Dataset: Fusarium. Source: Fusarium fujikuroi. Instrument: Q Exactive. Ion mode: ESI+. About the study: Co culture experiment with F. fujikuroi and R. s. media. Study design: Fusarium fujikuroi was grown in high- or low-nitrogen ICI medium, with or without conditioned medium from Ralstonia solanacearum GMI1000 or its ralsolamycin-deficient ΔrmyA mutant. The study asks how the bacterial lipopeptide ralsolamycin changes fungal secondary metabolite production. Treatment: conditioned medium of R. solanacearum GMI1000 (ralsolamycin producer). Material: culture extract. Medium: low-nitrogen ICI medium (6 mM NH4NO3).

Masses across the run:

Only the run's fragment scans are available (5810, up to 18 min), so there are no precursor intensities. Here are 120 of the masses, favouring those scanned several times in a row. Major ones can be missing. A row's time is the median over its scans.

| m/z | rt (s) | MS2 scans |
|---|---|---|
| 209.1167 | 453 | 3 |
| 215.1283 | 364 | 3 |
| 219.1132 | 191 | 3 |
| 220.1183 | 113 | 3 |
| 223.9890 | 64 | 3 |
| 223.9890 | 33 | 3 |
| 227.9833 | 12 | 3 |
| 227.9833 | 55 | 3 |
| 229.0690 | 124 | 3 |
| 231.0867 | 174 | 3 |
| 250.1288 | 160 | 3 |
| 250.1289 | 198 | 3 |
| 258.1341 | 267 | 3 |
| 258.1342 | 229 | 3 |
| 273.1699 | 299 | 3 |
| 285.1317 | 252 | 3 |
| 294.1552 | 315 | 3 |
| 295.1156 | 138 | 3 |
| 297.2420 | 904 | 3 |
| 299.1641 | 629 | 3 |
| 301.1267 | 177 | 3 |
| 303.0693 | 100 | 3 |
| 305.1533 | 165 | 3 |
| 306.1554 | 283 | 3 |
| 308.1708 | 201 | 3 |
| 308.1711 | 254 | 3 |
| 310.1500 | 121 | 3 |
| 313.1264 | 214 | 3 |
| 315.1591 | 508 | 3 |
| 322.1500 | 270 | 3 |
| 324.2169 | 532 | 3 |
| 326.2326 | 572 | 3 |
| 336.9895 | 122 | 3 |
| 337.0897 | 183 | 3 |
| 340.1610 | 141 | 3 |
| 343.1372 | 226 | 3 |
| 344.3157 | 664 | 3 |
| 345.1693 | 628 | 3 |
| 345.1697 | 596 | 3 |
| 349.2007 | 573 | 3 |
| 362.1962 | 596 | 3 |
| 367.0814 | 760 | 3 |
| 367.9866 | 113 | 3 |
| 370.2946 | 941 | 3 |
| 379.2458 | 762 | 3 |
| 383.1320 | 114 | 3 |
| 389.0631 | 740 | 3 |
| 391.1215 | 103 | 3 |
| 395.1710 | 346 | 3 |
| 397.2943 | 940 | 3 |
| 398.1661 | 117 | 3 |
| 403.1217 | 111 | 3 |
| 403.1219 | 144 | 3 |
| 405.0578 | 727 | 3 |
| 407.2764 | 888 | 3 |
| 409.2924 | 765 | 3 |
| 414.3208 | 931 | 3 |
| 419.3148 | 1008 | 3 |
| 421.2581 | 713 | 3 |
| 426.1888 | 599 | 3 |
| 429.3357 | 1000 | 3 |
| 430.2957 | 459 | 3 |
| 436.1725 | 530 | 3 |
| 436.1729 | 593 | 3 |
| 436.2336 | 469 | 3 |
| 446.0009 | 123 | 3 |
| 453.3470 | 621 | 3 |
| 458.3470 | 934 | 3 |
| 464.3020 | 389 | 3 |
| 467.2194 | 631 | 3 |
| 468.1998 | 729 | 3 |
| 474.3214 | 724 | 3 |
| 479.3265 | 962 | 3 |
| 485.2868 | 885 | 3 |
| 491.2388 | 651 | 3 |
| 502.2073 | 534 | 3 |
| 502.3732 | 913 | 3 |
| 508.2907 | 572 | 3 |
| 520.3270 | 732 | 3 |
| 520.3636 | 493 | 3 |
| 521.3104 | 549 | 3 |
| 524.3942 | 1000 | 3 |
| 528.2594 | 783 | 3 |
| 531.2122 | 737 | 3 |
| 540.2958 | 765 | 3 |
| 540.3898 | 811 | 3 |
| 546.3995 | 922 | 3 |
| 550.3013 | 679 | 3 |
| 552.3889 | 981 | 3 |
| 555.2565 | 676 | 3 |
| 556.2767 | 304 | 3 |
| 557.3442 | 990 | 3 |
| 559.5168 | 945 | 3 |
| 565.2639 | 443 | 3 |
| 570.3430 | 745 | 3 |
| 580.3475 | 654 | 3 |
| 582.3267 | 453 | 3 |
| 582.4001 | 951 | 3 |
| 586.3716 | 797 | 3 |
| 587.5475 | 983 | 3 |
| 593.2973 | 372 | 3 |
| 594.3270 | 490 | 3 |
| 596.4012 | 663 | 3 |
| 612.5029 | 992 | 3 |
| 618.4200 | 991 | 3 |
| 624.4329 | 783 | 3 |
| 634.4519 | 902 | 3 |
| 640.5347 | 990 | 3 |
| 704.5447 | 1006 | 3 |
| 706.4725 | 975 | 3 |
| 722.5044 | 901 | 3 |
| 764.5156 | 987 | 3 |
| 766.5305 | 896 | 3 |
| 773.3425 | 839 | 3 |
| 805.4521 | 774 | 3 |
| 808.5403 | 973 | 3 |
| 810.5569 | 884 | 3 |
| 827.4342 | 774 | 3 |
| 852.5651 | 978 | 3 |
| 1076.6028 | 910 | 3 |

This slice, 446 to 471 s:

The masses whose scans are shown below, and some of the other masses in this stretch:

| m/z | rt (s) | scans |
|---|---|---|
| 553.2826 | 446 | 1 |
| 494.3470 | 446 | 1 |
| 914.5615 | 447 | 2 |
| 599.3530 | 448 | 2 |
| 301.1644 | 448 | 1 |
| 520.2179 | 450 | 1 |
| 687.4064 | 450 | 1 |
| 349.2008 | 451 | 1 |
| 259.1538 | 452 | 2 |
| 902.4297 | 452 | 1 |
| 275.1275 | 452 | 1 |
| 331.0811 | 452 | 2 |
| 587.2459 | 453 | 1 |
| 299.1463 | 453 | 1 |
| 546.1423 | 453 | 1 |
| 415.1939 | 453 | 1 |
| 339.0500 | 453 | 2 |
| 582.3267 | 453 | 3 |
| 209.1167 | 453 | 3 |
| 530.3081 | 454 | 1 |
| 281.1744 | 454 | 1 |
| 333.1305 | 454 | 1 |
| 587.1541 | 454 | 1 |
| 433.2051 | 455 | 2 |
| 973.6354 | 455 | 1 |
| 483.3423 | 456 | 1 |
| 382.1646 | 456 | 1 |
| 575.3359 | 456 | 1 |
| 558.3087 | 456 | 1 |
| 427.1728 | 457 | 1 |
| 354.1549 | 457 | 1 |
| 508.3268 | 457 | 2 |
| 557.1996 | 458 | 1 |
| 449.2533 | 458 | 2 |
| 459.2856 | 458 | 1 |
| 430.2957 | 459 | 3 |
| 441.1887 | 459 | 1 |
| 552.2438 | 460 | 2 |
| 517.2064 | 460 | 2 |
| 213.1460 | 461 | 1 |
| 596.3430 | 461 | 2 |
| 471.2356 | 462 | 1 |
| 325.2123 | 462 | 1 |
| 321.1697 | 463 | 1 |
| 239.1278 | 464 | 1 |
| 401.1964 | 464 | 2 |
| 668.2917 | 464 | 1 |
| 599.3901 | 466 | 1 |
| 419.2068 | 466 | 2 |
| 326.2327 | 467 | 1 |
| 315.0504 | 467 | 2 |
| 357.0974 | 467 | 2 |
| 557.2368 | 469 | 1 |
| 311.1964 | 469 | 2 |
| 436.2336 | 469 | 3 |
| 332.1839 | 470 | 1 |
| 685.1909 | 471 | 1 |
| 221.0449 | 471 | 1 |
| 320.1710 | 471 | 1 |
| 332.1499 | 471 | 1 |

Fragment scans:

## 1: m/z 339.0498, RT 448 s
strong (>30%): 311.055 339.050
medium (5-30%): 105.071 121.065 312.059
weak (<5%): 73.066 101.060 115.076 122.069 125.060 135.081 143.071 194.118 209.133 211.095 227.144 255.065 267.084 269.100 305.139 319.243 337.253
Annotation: Tentative composition C18H11O7+. This ion alone may not settle the call.

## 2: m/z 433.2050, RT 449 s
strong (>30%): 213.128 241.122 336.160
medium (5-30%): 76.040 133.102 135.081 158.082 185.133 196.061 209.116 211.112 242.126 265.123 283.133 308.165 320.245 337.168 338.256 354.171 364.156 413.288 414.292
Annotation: Low-mass fragments fit 133.102 C10H13+, 76.040 C2H6NO2+.

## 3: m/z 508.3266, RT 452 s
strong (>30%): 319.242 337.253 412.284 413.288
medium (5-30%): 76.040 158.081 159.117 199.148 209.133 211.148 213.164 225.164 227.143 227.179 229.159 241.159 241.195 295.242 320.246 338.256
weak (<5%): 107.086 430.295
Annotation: Likely formula C28H45NO7 ([M+H]+, ion C28H46NO7+).

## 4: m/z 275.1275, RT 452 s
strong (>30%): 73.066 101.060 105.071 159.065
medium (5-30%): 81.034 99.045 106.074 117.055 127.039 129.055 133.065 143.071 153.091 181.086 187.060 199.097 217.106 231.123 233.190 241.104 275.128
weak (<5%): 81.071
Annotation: The ion is C16H19O4+. Estimated probability 0.96.
Annotated peaks:
275.128 precursor
199.097 C10H15O4+ loss of C6H4
181.086 C10H13O3+ loss of C6H6O
159.065 C7H11O4+
153.091 C9H13O2+
143.071 C7H11O3+
133.065 C9H9O+
129.055 C6H9O3+
127.039 C6H7O3+
117.055 C5H9O3+
105.071 C8H9+
101.060 C5H9O2+
99.045 C5H7O2+
81.071 C6H9+
81.034 C5H5O+
73.066 C4H9O+

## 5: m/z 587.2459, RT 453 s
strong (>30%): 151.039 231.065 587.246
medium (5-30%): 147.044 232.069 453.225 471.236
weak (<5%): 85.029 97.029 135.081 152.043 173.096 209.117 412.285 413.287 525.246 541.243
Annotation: Likely formula C29H40O11 ([M+Na]+, ion C29H40NaO11+). Estimated probability 0.79.
Annotated peaks:
587.246 precursor
541.243 C28H38NaO9+ loss of CH2O2
471.236 C25H36NaO7+
453.225 C25H34NaO6+
231.065 C13H11O4+
173.096 C12H13O+
151.039 C8H7O3+
147.044 C9H7O2+

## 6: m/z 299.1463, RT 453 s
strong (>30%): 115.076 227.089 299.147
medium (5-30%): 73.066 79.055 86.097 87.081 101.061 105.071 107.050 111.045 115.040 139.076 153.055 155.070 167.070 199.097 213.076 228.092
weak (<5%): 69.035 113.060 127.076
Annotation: Low-mass fragments fit 127.076 C7H11O2+, 115.076 C6H11O2+, 115.040 C5H7O3+, 113.060 C6H9O2+, 107.050 C7H7O+, 105.071 C8H9+, 101.061 C5H9O2+, 87.081 C5H11O+, 86.097 C5H12N+, 79.055 C6H7+, 73.066 C4H9O+, 69.035 C4H5O+.

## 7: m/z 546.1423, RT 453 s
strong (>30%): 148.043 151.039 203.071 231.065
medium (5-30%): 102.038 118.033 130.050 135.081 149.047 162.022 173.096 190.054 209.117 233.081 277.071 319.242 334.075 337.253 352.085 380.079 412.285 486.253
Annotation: Tentative composition C26H28NO10S+. Estimated probability 0.61.
Annotated peaks:
352.085 C16H18NO6S+
334.075 C16H16NO5S+
277.071 C14H13O6+
233.081 C13H13O4+
231.065 C13H11O4+
209.117 C12H17O3+
203.071 C12H11O3+
190.054 C7H12NO3S+
173.096 C12H13O+
162.022 C5H8NO3S+
151.039 C8H7O3+
148.043 C5H10NO2S+
130.050 C5H8NO3+
118.033 C4H8NOS+
102.038 C4H8NS+

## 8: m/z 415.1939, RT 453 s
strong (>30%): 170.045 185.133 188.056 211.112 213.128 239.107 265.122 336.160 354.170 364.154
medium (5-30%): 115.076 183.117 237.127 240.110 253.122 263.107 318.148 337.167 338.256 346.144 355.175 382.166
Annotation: Tentative composition C23H28NO6+. What was isolated is the M+1 isotope of that ion. Estimated probability 0.69.

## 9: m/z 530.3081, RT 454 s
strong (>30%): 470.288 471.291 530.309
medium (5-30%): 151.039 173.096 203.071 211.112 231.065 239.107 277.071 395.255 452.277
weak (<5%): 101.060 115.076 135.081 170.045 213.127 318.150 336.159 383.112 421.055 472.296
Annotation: Appears at about the same time as scan 3, and the two masses fit one molecule, C28H45NO7, as [M+H]+ there and [M+Na]+ here. That would make the ion C28H45NNaO7+.
Annotated peaks:
530.309 precursor
470.288 C26H41NNaO5+ loss of C2H4O2
452.277 C26H39NNaO4+ loss of C2H6O3
395.255 C24H36NaO3+
277.071 C14H13O6+
239.107 C16H15O2+
231.065 C13H11O4+
213.127 C15H17O+
211.112 C15H15O+
203.071 C12H11O3+
173.096 C12H13O+
151.039 C8H7O3+
115.076 C6H11O2+

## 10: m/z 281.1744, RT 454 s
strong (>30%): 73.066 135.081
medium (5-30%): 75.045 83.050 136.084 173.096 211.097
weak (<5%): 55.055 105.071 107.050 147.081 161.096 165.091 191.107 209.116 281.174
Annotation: Likely formula C16H24O4 ([M+H]+, ion C16H25O4+). Estimated probability 0.94.
Annotated peaks:
281.174 precursor
211.097 C11H15O4+ loss of C5H10
105.071 C8H9+
83.050 C5H7O+
75.045 C3H7O2+
73.066 C4H9O+

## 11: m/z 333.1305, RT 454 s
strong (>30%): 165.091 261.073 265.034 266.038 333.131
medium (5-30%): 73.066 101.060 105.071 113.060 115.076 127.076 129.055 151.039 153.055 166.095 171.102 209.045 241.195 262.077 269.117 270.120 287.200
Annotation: Likely formula C16H22O6 ([M+Na]+, ion C16H22NaO6+). Estimated probability 0.81.
Annotated peaks:
333.131 precursor
261.073 C12H14NaO5+ loss of C4H8O
209.045 C10H9O5+
171.102 C9H15O3+
165.091 C10H13O2+
153.055 C8H9O3+
151.039 C8H7O3+
129.055 C6H9O3+
127.076 C7H11O2+
115.076 C6H11O2+
113.060 C6H9O2+
105.071 C8H9+
101.060 C5H9O2+
73.066 C4H9O+

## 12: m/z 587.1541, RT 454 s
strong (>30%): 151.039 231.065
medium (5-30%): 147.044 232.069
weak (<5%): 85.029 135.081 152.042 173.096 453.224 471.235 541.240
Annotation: Tentative formulas, best first: C24H31N2O13S+, score 0.23.

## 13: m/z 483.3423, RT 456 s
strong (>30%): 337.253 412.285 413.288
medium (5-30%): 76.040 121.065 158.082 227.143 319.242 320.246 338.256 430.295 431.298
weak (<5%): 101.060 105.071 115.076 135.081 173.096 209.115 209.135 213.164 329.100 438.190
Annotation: Tentatively glycocholic acid, CC(CCC(=O)NCC(=O)O)C1CCC2C3C(O)CC4CC(O)CCC4(C)C3CC(O)C12C (C26H43NO6, [M+NH4]+). Estimated probability 0.67. Likely class: Steroids and steroid derivatives.
Annotated peaks:
430.295 C26H40NO4+ loss of 2 H2O + NH3
412.285 C26H38NO3+
337.253 C24H33O+
319.242 C24H31+
227.143 C16H19O+
158.082 C7H12NO3+
76.040 C2H6NO2+
Chance of each structure for C26H43NO6 [M+NH4]+:
glycocholic acid, CC(CCC(=O)NCC(=O)O)C1CCC2C3C(O)CC4CC(O)CCC4(C)C3CC(O)C12C 0.67
CC(CCC(=O)NCC(=O)O)C1CCC2C3(O)CCC4CC(O)CCC4(C)C3CC(O)C12C 0.04
glycohyocholic acid, CC(CCC(=O)NCC(=O)O)C1CCC2C3C(O)C(O)C4CC(O)CCC4(C)C3CCC12C 0.03
not listed 0.26

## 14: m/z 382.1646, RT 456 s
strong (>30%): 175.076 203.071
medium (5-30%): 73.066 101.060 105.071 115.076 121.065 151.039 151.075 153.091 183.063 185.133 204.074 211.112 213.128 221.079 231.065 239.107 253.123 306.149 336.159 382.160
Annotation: Likely formula C22H23NO5 ([M+H]+, ion C22H24NO5+). Estimated probability 0.93. Likely class: Coumarins and derivatives.
Annotated peaks:
336.159 C21H22NO3+ loss of CH2O2
306.149 C20H20NO2+ loss of C2H4O3
253.123 C17H17O2+
239.107 C16H15O2+
231.065 C13H11O4+
213.128 C15H17O+
211.112 C15H15O+
203.071 C12H11O3+
185.133 C14H17+
175.076 C11H11O2+
153.091 C9H13O2+
151.075 C9H11O2+
151.039 C8H7O3+
115.076 C6H11O2+
105.071 C8H9+
101.060 C5H9O2+
73.066 C4H9O+

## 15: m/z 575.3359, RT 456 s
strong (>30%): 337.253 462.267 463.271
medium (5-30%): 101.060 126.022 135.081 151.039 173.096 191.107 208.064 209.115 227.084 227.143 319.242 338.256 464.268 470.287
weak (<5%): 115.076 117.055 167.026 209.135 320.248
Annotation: Likely formula C28H47NO8S ([M+NH4]+, ion C28H51N2O8S+). Estimated probability 0.98. Likely class: Steroids and steroid derivatives.
Annotated peaks:
470.287 C25H42O8+•
464.268 C22H42NO7S+
462.267 C26H40NO4S+
337.253 C16H37N2O3S+
319.242 C16H35N2O2S+
227.143 C16H19O+
208.064 C7H14NO4S+
191.107 C12H15O2+
173.096 C12H13O+
151.039 C8H7O3+
126.022 C2H8NO3S+
117.055 C5H9O3+
115.076 C6H11O2+
101.060 C5H9O2+

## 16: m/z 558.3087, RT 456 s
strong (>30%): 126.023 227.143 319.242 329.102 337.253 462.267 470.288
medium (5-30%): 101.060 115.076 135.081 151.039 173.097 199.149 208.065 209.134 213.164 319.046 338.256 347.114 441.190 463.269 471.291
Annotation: Likely formula C28H47NO8S ([M+H]+, ion C28H48NO8S+). Estimated probability 0.97. Likely class: Steroids and steroid derivatives.
Annotated peaks:
470.288 C25H42O8+•
462.267 C26H40NO4S+
227.143 C16H19O+
213.164 C16H21+
208.065 C7H14NO4S+
199.149 C15H19+
173.097 C12H13O+
151.039 C8H7O3+
126.023 C2H8NO3S+
115.076 C6H11O2+
101.060 C5H9O2+

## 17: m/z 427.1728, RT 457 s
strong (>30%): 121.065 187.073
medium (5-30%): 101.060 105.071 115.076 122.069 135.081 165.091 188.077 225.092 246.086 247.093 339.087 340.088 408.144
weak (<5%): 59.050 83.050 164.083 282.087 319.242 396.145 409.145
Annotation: Likely formula C22H28O7 ([M+Na]+, ion C22H28NaO7+). Estimated probability 0.93.
Annotated peaks:
339.087 C17H16NaO6+ loss of C5H12O
246.086 C12H15NaO4+•
225.092 C15H13O2+
187.073 C10H12NaO2+
165.091 C10H13O2+
115.076 C6H11O2+
105.071 C8H9+
101.060 C5H9O2+

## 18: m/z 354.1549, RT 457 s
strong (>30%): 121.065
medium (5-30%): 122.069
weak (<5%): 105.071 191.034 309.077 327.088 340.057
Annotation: Tentative formulas, best first: C17H24NO7+, score 0.73. Top candidate: [M+NH4]+ of C17H20O7.

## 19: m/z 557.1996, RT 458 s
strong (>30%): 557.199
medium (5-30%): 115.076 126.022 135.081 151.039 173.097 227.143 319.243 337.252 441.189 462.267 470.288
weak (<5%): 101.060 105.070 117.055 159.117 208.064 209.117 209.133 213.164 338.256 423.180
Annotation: Likely formula C27H34O11 ([M+Na]+, ion C27H34NaO11+). This ion alone may not settle the call. Estimated probability 0.79.
Annotated peaks:
557.199 precursor
441.189 C23H30NaO7+
227.143 C16H19O+
213.164 C16H21+
209.133 C16H17+
209.117 C12H17O3+
173.097 C12H13O+
159.117 C12H15+
151.039 C8H7O3+
117.055 C5H9O3+
115.076 C6H11O2+
105.070 C8H9+
101.060 C5H9O2+

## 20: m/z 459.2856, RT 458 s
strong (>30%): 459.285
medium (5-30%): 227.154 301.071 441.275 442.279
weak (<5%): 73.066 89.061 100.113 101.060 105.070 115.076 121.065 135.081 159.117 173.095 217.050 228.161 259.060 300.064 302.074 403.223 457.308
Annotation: Low-mass fragments fit 159.117 C12H15+, 115.076 C6H11O2+, 105.070 C8H9+, 101.060 C5H9O2+, 100.113 C6H14N+, 89.061 C4H9O2+.

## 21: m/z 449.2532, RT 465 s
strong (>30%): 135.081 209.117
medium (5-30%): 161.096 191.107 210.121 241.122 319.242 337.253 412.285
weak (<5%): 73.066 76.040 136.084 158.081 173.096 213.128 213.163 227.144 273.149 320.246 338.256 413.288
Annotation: Likely formula C25H36O7 ([M+H]+, ion C25H37O7+). Estimated probability 0.94. Likely class: Benzene and substituted derivatives.
Annotated peaks:
337.253 C24H33O+
319.242 C24H31+
241.122 C16H17O2+
209.117 C12H17O3+
191.107 C12H15O2+
173.096 C12H13O+
161.096 C11H13O+
Chance of each structure for C25H36O7 [M+H]+:
CC(C)(c1ccc(OCC(O)CO)cc1)c1ccc(OCC(O)COCCCCO)cc1 (in silico) 0.11
not listed 0.89

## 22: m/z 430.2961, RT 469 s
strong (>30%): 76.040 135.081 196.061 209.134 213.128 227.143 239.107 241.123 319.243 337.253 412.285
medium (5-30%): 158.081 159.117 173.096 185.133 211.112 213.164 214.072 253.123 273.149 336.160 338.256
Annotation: This mass peaks at the same time as that of scan 13, and together they fit one molecule, C26H43NO6, as [M+NH4]+ there and [M+H-2H2O]+ here. So this ion is probably C26H40NO4+.
Annotated peaks:
412.285 C26H38NO3+ loss of H2O
337.253 C24H33O+ loss of C2H7NO3
319.243 C24H31+
273.149 C17H21O3+
241.123 C16H17O2+
227.143 C16H19O+
213.164 C16H21+
213.128 C15H17O+
211.112 C15H15O+
209.134 C16H17+
196.061 C9H10NO4+
185.133 C14H17+
173.096 C12H13O+
159.117 C12H15+
158.081 C7H12NO3+
76.040 C2H6NO2+

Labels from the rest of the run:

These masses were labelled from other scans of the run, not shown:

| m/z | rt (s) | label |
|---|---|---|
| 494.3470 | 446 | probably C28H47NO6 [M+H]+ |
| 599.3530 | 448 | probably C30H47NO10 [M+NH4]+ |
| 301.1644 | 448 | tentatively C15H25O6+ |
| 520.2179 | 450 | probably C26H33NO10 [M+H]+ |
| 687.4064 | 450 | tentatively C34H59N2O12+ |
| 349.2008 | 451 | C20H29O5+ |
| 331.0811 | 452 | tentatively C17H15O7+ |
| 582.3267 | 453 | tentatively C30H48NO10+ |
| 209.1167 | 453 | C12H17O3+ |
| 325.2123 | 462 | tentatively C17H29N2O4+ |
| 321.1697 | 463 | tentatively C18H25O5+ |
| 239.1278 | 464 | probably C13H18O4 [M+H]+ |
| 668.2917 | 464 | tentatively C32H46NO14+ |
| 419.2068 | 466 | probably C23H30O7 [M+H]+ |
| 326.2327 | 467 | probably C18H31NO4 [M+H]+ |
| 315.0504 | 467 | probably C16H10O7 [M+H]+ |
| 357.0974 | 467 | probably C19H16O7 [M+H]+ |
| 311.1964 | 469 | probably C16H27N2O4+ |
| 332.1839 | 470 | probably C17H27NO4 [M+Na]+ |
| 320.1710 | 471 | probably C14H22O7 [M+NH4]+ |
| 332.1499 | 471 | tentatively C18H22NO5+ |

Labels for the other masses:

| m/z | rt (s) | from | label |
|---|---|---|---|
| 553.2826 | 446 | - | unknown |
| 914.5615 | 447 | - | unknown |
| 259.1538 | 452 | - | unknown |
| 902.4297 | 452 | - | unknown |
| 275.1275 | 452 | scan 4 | C16H19O4+ |
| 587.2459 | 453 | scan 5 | probably C29H40O11 [M+Na]+ |
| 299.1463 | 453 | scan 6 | unknown |
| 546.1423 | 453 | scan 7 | tentatively C26H28NO10S+ |
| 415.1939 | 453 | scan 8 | perhaps an isotope peak of C23H28NO6+ |
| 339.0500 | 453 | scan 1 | tentatively C18H11O7+ |
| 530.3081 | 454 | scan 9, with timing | probably [M+Na]+ of the molecule that gives 508.3268 (C28H45NO7) |
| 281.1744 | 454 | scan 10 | probably C16H24O4 [M+H]+ |
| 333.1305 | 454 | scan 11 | probably C16H22O6 [M+Na]+ |
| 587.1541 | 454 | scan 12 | unknown |
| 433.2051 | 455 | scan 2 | unknown |
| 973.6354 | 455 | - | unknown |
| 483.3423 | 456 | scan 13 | tentatively glycocholic acid, C26H43NO6 [M+NH4]+ |
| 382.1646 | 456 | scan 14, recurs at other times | probably C22H23NO5 [M+H]+ (perhaps background, or a peak's tail) |
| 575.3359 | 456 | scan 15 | probably C28H47NO8S [M+NH4]+ |
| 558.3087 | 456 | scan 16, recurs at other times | probably C28H47NO8S [M+H]+ (perhaps background, or a peak's tail) |
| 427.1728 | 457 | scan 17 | probably C22H28O7 [M+Na]+ |
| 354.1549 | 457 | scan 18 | unknown |
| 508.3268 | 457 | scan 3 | probably C28H45NO7 [M+H]+ |
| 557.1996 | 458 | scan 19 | probably C27H34O11 [M+Na]+ |
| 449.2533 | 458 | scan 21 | probably C25H36O7 [M+H]+ |
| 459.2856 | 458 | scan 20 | unknown |
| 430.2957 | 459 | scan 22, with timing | probably [M+H-2H2O]+ of the molecule that gives 483.3423 (tentatively glycocholic acid) |
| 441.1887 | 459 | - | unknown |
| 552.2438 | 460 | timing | probably [M+NH4]+ of the molecule that gives 557.1996 (C27H34O11) |
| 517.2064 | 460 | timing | probably [M+H-H2O]+ of the molecule that gives 557.1996 (C27H34O11) |
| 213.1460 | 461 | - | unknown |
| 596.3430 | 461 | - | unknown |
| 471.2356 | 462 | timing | probably [M+Na]+ of the molecule that gives 449.2533 (C25H36O7) |
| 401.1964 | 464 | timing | probably [M+H-H2O]+ of the molecule that gives 419.2068 (C23H30O7) |
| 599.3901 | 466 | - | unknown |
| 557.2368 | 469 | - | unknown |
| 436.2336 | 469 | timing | probably [M+NH4]+ of the molecule that gives 419.2068 (C23H30O7) |
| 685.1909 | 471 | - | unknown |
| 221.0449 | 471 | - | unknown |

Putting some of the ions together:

- At 456 s, 2 masses probably come from one molecule, tentatively glycocholic acid (C26H43NO6): 483.3423 [M+NH4]+ and 430.2957 [M+H-2H2O]+.
- At 457 s, 2 masses probably come from one molecule, C28H45NO7: 508.3268 [M+H]+ and 530.3081 [M+Na]+.
- At 458 s, 3 masses probably come from one molecule, C27H34O11: 557.1996 [M+Na]+, 552.2438 [M+NH4]+ and 517.2064 [M+H-H2O]+.
- At 458 s, 2 masses probably come from one molecule, C25H36O7: 449.2533 [M+H]+ and 471.2356 [M+Na]+.
- At 466 s, 3 masses probably come from one molecule, C23H30O7: 419.2068 [M+H]+, 436.2336 [M+NH4]+ and 401.1964 [M+H-H2O]+.